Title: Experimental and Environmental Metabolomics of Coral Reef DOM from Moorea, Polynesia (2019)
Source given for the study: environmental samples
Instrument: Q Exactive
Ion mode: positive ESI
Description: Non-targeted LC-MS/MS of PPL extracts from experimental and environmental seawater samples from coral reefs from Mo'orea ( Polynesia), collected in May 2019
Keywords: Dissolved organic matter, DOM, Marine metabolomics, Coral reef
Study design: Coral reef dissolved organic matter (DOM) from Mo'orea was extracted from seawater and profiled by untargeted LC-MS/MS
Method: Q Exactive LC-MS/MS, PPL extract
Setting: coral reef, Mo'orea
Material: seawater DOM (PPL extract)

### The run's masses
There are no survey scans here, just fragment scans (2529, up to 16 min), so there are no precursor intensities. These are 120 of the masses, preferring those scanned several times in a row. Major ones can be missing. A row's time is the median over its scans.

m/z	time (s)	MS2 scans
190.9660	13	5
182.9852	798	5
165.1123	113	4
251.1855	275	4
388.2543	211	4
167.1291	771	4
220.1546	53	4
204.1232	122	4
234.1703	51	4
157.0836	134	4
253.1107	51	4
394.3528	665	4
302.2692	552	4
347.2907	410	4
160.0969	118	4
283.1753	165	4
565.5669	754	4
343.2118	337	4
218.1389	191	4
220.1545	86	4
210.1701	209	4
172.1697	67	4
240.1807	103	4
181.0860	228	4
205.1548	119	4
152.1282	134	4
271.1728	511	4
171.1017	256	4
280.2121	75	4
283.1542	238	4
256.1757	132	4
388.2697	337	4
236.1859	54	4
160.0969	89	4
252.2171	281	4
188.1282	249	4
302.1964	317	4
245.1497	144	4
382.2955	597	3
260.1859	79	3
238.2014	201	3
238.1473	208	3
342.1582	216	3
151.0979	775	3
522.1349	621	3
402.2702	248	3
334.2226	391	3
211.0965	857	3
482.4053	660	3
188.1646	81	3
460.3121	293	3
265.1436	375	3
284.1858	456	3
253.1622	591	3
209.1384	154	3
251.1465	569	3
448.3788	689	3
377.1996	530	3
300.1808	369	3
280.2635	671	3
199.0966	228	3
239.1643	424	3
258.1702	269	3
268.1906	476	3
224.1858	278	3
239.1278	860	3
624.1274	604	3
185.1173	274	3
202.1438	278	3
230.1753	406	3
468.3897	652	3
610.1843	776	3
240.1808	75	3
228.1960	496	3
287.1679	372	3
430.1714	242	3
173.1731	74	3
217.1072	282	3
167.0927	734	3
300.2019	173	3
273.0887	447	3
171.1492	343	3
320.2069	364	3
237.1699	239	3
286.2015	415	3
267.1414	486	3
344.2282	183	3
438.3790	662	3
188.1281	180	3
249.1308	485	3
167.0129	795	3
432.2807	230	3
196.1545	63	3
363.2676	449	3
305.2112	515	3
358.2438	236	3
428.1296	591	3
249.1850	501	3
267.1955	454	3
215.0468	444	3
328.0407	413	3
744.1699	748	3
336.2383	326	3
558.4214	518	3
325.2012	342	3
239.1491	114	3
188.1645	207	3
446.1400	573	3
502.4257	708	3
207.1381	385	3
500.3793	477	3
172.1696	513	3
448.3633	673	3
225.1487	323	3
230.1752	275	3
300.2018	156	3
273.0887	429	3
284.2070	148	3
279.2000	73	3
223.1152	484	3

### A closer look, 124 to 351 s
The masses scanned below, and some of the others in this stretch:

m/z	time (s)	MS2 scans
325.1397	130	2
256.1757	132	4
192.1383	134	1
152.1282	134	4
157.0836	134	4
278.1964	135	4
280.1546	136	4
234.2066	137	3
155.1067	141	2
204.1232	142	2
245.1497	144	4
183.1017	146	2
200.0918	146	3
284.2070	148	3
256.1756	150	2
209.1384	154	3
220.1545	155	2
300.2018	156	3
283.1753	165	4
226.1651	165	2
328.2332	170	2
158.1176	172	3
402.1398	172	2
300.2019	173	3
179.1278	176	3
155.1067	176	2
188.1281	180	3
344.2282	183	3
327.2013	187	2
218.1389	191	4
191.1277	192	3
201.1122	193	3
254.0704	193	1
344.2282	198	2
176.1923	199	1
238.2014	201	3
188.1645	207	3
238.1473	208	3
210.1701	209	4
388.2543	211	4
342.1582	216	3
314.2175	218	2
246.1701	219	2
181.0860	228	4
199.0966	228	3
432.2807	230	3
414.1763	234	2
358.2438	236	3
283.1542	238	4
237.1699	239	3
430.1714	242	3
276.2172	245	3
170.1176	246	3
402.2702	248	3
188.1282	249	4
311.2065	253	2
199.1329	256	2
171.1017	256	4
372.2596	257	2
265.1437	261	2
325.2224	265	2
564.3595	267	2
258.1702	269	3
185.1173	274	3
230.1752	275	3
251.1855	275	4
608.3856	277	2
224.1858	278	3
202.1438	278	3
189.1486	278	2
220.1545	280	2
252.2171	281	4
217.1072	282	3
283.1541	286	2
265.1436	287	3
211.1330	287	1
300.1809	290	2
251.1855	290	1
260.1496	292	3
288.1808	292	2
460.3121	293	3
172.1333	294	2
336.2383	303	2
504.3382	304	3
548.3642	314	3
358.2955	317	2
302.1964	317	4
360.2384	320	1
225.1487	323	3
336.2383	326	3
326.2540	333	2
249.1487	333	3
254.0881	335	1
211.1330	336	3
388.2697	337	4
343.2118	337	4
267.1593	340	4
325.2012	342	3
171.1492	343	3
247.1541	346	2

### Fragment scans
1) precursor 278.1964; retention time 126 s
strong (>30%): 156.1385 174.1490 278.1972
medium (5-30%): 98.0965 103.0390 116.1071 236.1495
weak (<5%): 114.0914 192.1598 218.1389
Assigned ions: 174.1490 C9H20NO2+, 156.1385 C9H18NO+. Composition C13H28NO5+; not identified further. Likely class: Carboxylic acids and derivatives.

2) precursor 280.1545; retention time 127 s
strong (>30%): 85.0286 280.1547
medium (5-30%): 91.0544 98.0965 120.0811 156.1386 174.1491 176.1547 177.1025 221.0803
Assigned product ions: 221.0803 C12H13O4+, 120.0811 C8H10N+, 91.0544 C7H7+, 85.0286 C4H5O2+. Composition C15H22NO4+; not identified further.

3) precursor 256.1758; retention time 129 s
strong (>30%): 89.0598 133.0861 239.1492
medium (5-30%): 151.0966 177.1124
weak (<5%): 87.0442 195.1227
Assigned product ions: 239.1492 C10H23O6+, 195.1227 C8H19O5+, 177.1124 C8H17O4+, 151.0966 C6H15O4+, 133.0861 C6H13O3+, 89.0598 C4H9O2+. Best structure, with high confidence: pentaethylene glycol, OCCOCCOCCOCCOCCO (C10H22O6, [M+NH4]+). Likely class: Organooxygen compounds.
Chance of each structure for C10H22O6 [M+NH4]+: 0.91 pentaethylene glycol, OCCOCCOCCOCCOCCO; 0.09 something else

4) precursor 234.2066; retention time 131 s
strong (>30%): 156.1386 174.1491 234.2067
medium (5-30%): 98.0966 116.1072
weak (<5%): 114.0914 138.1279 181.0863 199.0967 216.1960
Fragment formulas: 174.1491 C9H20NO2+, 156.1386 C9H18NO+, 116.1072 C6H14NO+, 114.0914 C6H12NO+, 98.0966 C6H12N+. Composition C12H28NO3+; not identified further.

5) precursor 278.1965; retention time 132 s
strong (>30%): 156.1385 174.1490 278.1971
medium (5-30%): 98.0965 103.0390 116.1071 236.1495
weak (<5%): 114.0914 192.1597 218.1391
Composition C13H28NO5+; not identified further. Likely class: Carboxylic acids and derivatives.

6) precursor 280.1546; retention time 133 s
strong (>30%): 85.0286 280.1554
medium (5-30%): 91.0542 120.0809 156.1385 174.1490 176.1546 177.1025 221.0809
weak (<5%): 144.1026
Fragment formulas: 221.0809 C12H13O4+, 120.0809 C8H10N+, 85.0286 C4H5O2+. Composition C15H22NO4+; not identified further.

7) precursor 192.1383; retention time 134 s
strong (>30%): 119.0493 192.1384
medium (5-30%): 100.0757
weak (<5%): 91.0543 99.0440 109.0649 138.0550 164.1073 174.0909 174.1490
Fragments: 119.0493 C8H7O+, 100.0757 C5H10NO+. Composition C12H18NO+; not identified further. Likely class: Benzene and substituted derivatives.

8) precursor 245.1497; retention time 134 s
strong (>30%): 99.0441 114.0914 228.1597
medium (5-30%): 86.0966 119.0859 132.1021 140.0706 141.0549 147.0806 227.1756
Assigned ions: 141.0549 C7H9O3+, 132.1021 C6H14NO2+, 114.0914 C6H12NO+, 99.0441 C5H7O2+. Composition C11H21N2O4+; not identified further.

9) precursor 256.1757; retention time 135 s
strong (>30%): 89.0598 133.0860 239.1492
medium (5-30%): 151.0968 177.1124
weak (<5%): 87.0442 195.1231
Fragment formulas: 239.1492 C10H23O6+, 89.0598 C4H9O2+. Best structure, with high confidence: pentaethylene glycol, OCCOCCOCCOCCOCCO (C10H22O6, [M+NH4]+). Likely class: Organooxygen compounds.
Chance of each structure for C10H22O6 [M+NH4]+: 0.91 pentaethylene glycol, OCCOCCOCCOCCOCCO; 0.09 something else

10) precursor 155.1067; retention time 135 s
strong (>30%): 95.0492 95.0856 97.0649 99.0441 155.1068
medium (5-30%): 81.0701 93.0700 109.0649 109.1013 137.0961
Assigned product ions: 99.0441 C5H7O2+, 97.0649 C6H9O+, 95.0856 C7H11+, 95.0492 C6H7O+. Composition C9H15O2+; not identified further.

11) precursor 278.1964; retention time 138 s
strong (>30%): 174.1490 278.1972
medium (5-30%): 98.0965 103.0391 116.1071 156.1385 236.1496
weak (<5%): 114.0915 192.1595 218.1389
Fragment formulas: 236.1496 C10H22NO5+, 174.1490 C9H20NO2+, 156.1385 C9H18NO+, 116.1071 C6H14NO+, 103.0391 C4H7O3+, 98.0965 C6H12N+. Composition C13H28NO5+; not identified further. Likely class: Carboxylic acids and derivatives.

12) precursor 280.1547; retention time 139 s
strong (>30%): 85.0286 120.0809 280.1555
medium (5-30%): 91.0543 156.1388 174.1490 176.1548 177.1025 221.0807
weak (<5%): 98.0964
Fragments: 221.0807 C12H13O4+, 120.0809 C8H10N+, 91.0543 C7H7+, 85.0286 C4H5O2+. Composition C15H22NO4+; not identified further.

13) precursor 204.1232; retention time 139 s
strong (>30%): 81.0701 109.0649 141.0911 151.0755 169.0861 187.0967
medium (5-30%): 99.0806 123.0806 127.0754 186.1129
Assigned ions: 169.0861 C9H13O3+, 141.0911 C8H13O2+. Composition C9H18NO4+; not identified further.

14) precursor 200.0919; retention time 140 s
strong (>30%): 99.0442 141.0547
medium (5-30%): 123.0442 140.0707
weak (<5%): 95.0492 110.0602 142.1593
Peaks explained: 141.0547 C7H9O3+, 99.0442 C5H7O2+. Composition C9H14NO4+; not identified further.

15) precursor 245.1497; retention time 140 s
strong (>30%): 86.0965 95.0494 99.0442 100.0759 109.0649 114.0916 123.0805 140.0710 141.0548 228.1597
Fragment formulas: 114.0916 C6H12NO+, 99.0442 C5H7O2+. Composition C11H21N2O4+; not identified further.

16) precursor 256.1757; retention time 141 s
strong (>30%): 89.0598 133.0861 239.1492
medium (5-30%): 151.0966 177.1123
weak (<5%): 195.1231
Fragment formulas: 239.1492 C10H23O6+, 177.1123 C8H17O4+, 133.0861 C6H13O3+, 89.0598 C4H9O2+. Best structure, with high confidence: pentaethylene glycol, OCCOCCOCCOCCOCCO (C10H22O6, [M+NH4]+). Likely class: Organooxygen compounds.
Chance of each structure for C10H22O6 [M+NH4]+: 0.91 pentaethylene glycol, OCCOCCOCCOCCOCCO; 0.09 something else

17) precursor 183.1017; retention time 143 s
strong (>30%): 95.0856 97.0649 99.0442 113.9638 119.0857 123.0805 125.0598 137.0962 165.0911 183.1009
Composition C10H15O3+; not identified further.

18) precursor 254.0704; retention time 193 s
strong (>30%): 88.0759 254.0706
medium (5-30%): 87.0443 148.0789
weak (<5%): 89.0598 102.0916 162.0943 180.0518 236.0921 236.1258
Small ions: 102.0916 C5H12NO+, 89.0598 C4H9O2+, 88.0759 C4H10NO+, 87.0443 C4H7O2+.

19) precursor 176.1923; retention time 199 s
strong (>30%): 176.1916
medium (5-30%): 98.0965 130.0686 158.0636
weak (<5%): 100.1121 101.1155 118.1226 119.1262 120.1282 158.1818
Unassigned.

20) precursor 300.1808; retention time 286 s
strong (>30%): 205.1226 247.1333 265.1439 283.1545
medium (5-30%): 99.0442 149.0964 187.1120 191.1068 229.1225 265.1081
Assigned product ions: 283.1545 C15H23O5+, 265.1439 C15H21O4+, 247.1333 C15H19O3+, 229.1225 C15H17O2+, 205.1226 C13H17O2+, 187.1120 C13H15O+. Level 3: related to the [M+NH4]+ ion of a known compound, C=C1C(=O)OC2C1CCC(C)C1(CCC(=O)O1)C2(C)O, with +H2 (+2.0157 Da). That gives C15H22O5 ([M+NH4]+). Treat the relationship as a lead only.

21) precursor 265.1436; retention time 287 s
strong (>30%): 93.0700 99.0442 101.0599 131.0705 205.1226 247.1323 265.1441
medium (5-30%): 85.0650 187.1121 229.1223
Elutes with scan 20, and together they fit one molecule, C15H22O5, as [M+NH4]+ there and [M+H-H2O]+ here. That would make the ion C15H21O4+.

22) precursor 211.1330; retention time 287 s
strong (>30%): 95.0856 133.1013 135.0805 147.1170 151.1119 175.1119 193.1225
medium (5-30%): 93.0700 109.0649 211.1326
Assigned ions: 193.1225 C12H17O2+, 175.1119 C12H15O+. Likely formula C12H18O3 ([M+H]+, ion C12H19O3+).

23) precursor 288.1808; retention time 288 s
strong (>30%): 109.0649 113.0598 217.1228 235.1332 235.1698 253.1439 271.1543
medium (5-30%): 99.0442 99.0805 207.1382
Fragment formulas: 253.1439 C14H21O4+, 235.1332 C14H19O3+, 217.1228 C14H17O2+. Composition C14H26NO5+; not identified further.

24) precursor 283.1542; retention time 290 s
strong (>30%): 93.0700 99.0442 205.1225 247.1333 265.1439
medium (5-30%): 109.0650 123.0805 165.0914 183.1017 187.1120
Comes out with scan 20, and together they fit one molecule, C15H22O5, as [M+NH4]+ there and [M+H]+ here. So this ion is probably C15H23O5+.

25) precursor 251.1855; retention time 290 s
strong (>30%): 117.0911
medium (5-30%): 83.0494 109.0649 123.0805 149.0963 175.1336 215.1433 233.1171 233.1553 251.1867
Fragment formulas: 175.1336 C9H19O3+, 117.0911 C6H13O2+, 83.0494 C5H7O+. Likely formula C12H26O5 ([M+H]+, ion C12H27O5+). Likely class: Organooxygen compounds.

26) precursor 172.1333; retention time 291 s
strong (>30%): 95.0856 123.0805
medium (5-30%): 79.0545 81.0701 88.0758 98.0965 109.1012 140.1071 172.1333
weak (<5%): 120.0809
Fragments: 140.1071 C8H14NO+, 123.0805 C8H11O+, 95.0856 C7H11+, 81.0701 C6H9+. Composition C9H18NO2+; not identified further.

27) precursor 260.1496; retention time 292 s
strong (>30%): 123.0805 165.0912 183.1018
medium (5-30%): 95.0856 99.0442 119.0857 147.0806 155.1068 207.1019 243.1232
Composition C12H22NO5+; not identified further.

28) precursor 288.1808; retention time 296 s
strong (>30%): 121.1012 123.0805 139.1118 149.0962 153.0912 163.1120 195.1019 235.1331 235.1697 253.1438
Fragment formulas: 253.1438 C14H21O4+, 235.1331 C14H19O3+, 153.0912 C9H13O2+, 149.0962 C10H13O+. Likely formula C14H22O5 ([M+NH4]+, ion C14H26NO5+).

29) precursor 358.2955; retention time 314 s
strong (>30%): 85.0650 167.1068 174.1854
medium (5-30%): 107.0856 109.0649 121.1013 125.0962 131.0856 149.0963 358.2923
Formula candidates: C20H40NO4+ 0.70. Under C20H40NO4+: assigned product ions: 174.1854 C10H24NO+, 167.1068 C10H15O2+.

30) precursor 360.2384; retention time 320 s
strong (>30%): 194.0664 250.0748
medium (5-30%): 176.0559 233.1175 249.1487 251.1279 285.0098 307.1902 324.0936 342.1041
Likely calcium adduct ion: CaC13H37N4O3Na+.

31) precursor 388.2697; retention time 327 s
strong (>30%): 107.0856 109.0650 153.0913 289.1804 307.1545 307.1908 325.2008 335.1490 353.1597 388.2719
Tentative composition C20H38NO6+. This scan alone may not settle the call.

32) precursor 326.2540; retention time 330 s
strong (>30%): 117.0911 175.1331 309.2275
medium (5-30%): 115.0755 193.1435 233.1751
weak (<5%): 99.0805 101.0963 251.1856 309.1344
Fragment formulas: 309.2275 C15H33O6+, 175.1331 C9H19O3+, 117.0911 C6H13O2+. [M+NH4]+ of C15H32O6; a weak lead is PPG (5), CC(O)COC(C)COC(C)COC(C)COC(C)CO or something close to it. Likely class: Organooxygen compounds.
Chance of each structure for C15H32O6 [M+NH4]+: 0.33 PPG (5), CC(O)COC(C)COC(C)COC(C)COC(C)CO; 0.22 OCCCOCCCOCCCOCCCOCCCO; 0.06 CC(O)COCC(C)OCC(C)OCC(C)OCC(C)O (in silico); 0.04 CC(O)COC(C)COCC(C)OCC(C)OCC(C)O; 0.03 CC(O)COCC(C)OC(C)COCC(C)OC(C)CO; 0.32 something else

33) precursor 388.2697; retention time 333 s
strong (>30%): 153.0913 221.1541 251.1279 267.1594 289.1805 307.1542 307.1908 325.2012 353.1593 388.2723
Formula candidates: C20H38NO6+ 0.17. Small ions: 153.0913 C9H13O2+.

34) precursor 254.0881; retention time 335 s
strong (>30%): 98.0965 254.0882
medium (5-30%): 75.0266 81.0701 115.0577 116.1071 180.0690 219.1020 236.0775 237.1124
Formula candidates: C9H20NO3S2+ 0.21. Mass differences fit H2O to 236.0775.

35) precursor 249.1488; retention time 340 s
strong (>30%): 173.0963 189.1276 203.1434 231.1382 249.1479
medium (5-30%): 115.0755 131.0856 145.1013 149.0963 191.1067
Assigned product ions: 231.1382 C15H19O2+, 203.1434 C14H19O+, 189.1276 C13H17O+, 173.0963 C12H13O+. Composition C15H21O3+; not identified further.

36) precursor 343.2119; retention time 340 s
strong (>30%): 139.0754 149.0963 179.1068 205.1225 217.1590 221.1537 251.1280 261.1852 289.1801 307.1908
Assigned ions: 289.1801 C18H25O3+, 179.1068 C11H15O2+, 139.0754 C8H11O2+. The ion is best explained as C18H31O6+.

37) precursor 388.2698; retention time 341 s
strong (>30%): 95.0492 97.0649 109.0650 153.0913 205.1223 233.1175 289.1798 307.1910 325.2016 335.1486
Peaks explained: 325.2016 C18H29O5+, 307.1910 C18H27O4+. Tentative composition C20H38NO6+.

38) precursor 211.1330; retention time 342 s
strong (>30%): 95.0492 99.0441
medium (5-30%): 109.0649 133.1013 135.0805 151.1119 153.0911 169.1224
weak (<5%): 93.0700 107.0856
Peaks explained: 99.0441 C5H7O2+, 95.0492 C6H7O+. Composition C12H19O3+; not identified further.

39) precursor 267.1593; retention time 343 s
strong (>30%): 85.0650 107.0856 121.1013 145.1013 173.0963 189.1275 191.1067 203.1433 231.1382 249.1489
Composition C15H23O4+; not identified further.

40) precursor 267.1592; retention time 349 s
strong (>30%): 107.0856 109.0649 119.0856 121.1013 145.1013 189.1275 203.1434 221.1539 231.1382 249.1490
Peaks explained: 249.1490 C15H21O3+, 231.1382 C15H19O2+, 203.1434 C14H19O+. Composition C15H23O4+; not identified further. Likely class: Prenol lipids.

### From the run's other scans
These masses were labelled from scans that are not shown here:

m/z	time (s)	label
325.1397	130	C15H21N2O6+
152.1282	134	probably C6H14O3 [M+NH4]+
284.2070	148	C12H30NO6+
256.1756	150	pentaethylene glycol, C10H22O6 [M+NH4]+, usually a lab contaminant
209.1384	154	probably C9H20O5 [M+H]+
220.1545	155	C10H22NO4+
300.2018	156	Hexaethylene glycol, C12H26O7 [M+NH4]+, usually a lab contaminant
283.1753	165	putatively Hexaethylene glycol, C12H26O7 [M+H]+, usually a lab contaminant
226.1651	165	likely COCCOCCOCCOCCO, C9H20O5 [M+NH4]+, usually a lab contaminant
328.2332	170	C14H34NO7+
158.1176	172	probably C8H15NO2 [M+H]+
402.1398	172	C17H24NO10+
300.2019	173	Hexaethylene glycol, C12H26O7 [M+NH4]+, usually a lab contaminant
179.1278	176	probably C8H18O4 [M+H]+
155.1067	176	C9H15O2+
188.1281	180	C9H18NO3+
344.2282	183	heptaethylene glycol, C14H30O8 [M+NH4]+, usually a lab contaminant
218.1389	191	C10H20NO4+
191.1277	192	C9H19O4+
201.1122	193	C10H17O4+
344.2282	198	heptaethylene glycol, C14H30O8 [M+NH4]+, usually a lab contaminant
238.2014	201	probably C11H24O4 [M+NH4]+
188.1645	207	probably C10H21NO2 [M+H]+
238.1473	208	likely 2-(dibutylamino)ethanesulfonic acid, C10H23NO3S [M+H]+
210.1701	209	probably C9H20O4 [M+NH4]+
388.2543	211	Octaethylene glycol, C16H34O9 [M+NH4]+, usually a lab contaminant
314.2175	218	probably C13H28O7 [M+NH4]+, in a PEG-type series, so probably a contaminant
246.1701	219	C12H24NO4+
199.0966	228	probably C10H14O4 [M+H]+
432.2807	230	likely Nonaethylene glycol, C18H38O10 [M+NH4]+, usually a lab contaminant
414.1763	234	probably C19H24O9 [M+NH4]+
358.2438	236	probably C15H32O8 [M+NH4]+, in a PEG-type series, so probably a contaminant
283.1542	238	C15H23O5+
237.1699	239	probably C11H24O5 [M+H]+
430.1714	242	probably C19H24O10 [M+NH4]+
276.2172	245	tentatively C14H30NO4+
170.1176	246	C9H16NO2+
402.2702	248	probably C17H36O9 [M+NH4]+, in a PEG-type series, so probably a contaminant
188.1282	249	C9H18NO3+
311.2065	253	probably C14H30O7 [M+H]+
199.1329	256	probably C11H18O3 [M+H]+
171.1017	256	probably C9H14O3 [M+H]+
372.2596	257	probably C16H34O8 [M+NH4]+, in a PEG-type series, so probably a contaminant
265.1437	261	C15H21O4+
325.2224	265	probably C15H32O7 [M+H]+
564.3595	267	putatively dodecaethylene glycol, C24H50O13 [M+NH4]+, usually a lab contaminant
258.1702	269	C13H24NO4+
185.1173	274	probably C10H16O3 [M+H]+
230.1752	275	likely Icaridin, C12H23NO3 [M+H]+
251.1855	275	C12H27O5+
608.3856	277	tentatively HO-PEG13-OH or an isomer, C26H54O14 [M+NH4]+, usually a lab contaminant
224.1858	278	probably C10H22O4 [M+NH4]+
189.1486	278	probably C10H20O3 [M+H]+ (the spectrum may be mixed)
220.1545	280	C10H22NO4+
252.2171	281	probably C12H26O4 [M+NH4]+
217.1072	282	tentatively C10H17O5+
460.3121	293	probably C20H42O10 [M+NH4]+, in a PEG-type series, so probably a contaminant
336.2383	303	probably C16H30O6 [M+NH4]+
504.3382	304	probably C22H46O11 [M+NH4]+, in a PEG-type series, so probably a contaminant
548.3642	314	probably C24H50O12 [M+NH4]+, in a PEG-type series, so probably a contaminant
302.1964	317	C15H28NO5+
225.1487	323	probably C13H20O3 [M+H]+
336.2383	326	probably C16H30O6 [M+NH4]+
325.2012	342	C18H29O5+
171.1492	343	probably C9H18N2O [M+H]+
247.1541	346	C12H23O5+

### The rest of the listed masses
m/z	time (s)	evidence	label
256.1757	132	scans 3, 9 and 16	pentaethylene glycol, C10H22O6 [M+NH4]+, usually a lab contaminant
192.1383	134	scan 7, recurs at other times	C12H18NO+ (perhaps background, or a peak's tail)
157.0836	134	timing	probably [M+Na]+ of the molecule that gives 152.1282 (C6H14O3)
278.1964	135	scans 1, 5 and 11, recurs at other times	C13H28NO5+ (perhaps background, or a peak's tail)
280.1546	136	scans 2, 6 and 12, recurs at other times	C15H22NO4+ (perhaps background, or a peak's tail)
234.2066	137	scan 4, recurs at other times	C12H28NO3+ (perhaps background, or a peak's tail)
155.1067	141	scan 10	C9H15O2+
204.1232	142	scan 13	C9H18NO4+
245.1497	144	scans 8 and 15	C11H21N2O4+
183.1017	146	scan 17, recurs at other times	C10H15O3+ (perhaps background, or a peak's tail)
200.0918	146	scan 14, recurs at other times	C9H14NO4+ (perhaps background, or a peak's tail)
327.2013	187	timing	probably [M+H]+ of the molecule that gives 344.2282 (heptaethylene glycol), usually a lab contaminant
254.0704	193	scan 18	unknown
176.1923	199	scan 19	unknown
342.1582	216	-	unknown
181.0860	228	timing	probably [M+H-H2O]+ of the molecule that gives 199.0966 (C10H14O4)
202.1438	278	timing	probably [M+NH4]+ of the molecule that gives 185.1173 (C10H16O3)
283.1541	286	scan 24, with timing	probably [M+H]+ of the molecule that gives 300.1809 (C15H22O5)
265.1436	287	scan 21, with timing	probably [M+H-H2O]+ of the molecule that gives 300.1809 (C15H22O5)
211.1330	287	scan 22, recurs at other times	probably C12H18O3 [M+H]+ (perhaps background, or a peak's tail)
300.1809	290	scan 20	probably C15H22O5 [M+NH4]+
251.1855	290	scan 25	probably C12H26O5 [M+H]+
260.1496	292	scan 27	C12H22NO5+
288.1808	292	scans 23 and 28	probably C14H22O5 [M+NH4]+
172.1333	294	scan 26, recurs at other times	C9H18NO2+ (perhaps background, or a peak's tail)
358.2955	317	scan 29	unknown
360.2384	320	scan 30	probably a calcium adduct ion
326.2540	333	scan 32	tentatively PPG (5) or an isomer, C15H32O6 [M+NH4]+, usually a lab contaminant
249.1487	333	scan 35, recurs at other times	C15H21O3+ (perhaps background, or a peak's tail)
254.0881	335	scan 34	unknown
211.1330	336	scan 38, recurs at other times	C12H19O3+ (perhaps background, or a peak's tail)
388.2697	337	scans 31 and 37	tentatively C20H38NO6+
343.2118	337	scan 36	C18H31O6+
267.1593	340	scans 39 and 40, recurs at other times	C15H23O4+ (perhaps background, or a peak's tail)

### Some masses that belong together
- At 134 s, 2 masses probably come from one molecule, C6H14O3: 152.1282 [M+NH4]+ and 157.0836 [M+Na]+.
- At 183 s, 2 masses probably come from one molecule, heptaethylene glycol (C14H30O8), usually a lab contaminant: 344.2282 [M+NH4]+ and 327.2013 [M+H]+.
- At 228 s, 2 masses probably come from one molecule, C10H14O4: 199.0966 [M+H]+ and 181.0860 [M+H-H2O]+.
- At 274 s, 2 masses probably come from one molecule, C10H16O3: 185.1173 [M+H]+ and 202.1438 [M+NH4]+.
- At 290 s, 3 masses probably come from one molecule, C15H22O5: 300.1809 [M+NH4]+, 283.1541 [M+H]+ and 265.1436 [M+H-H2O]+.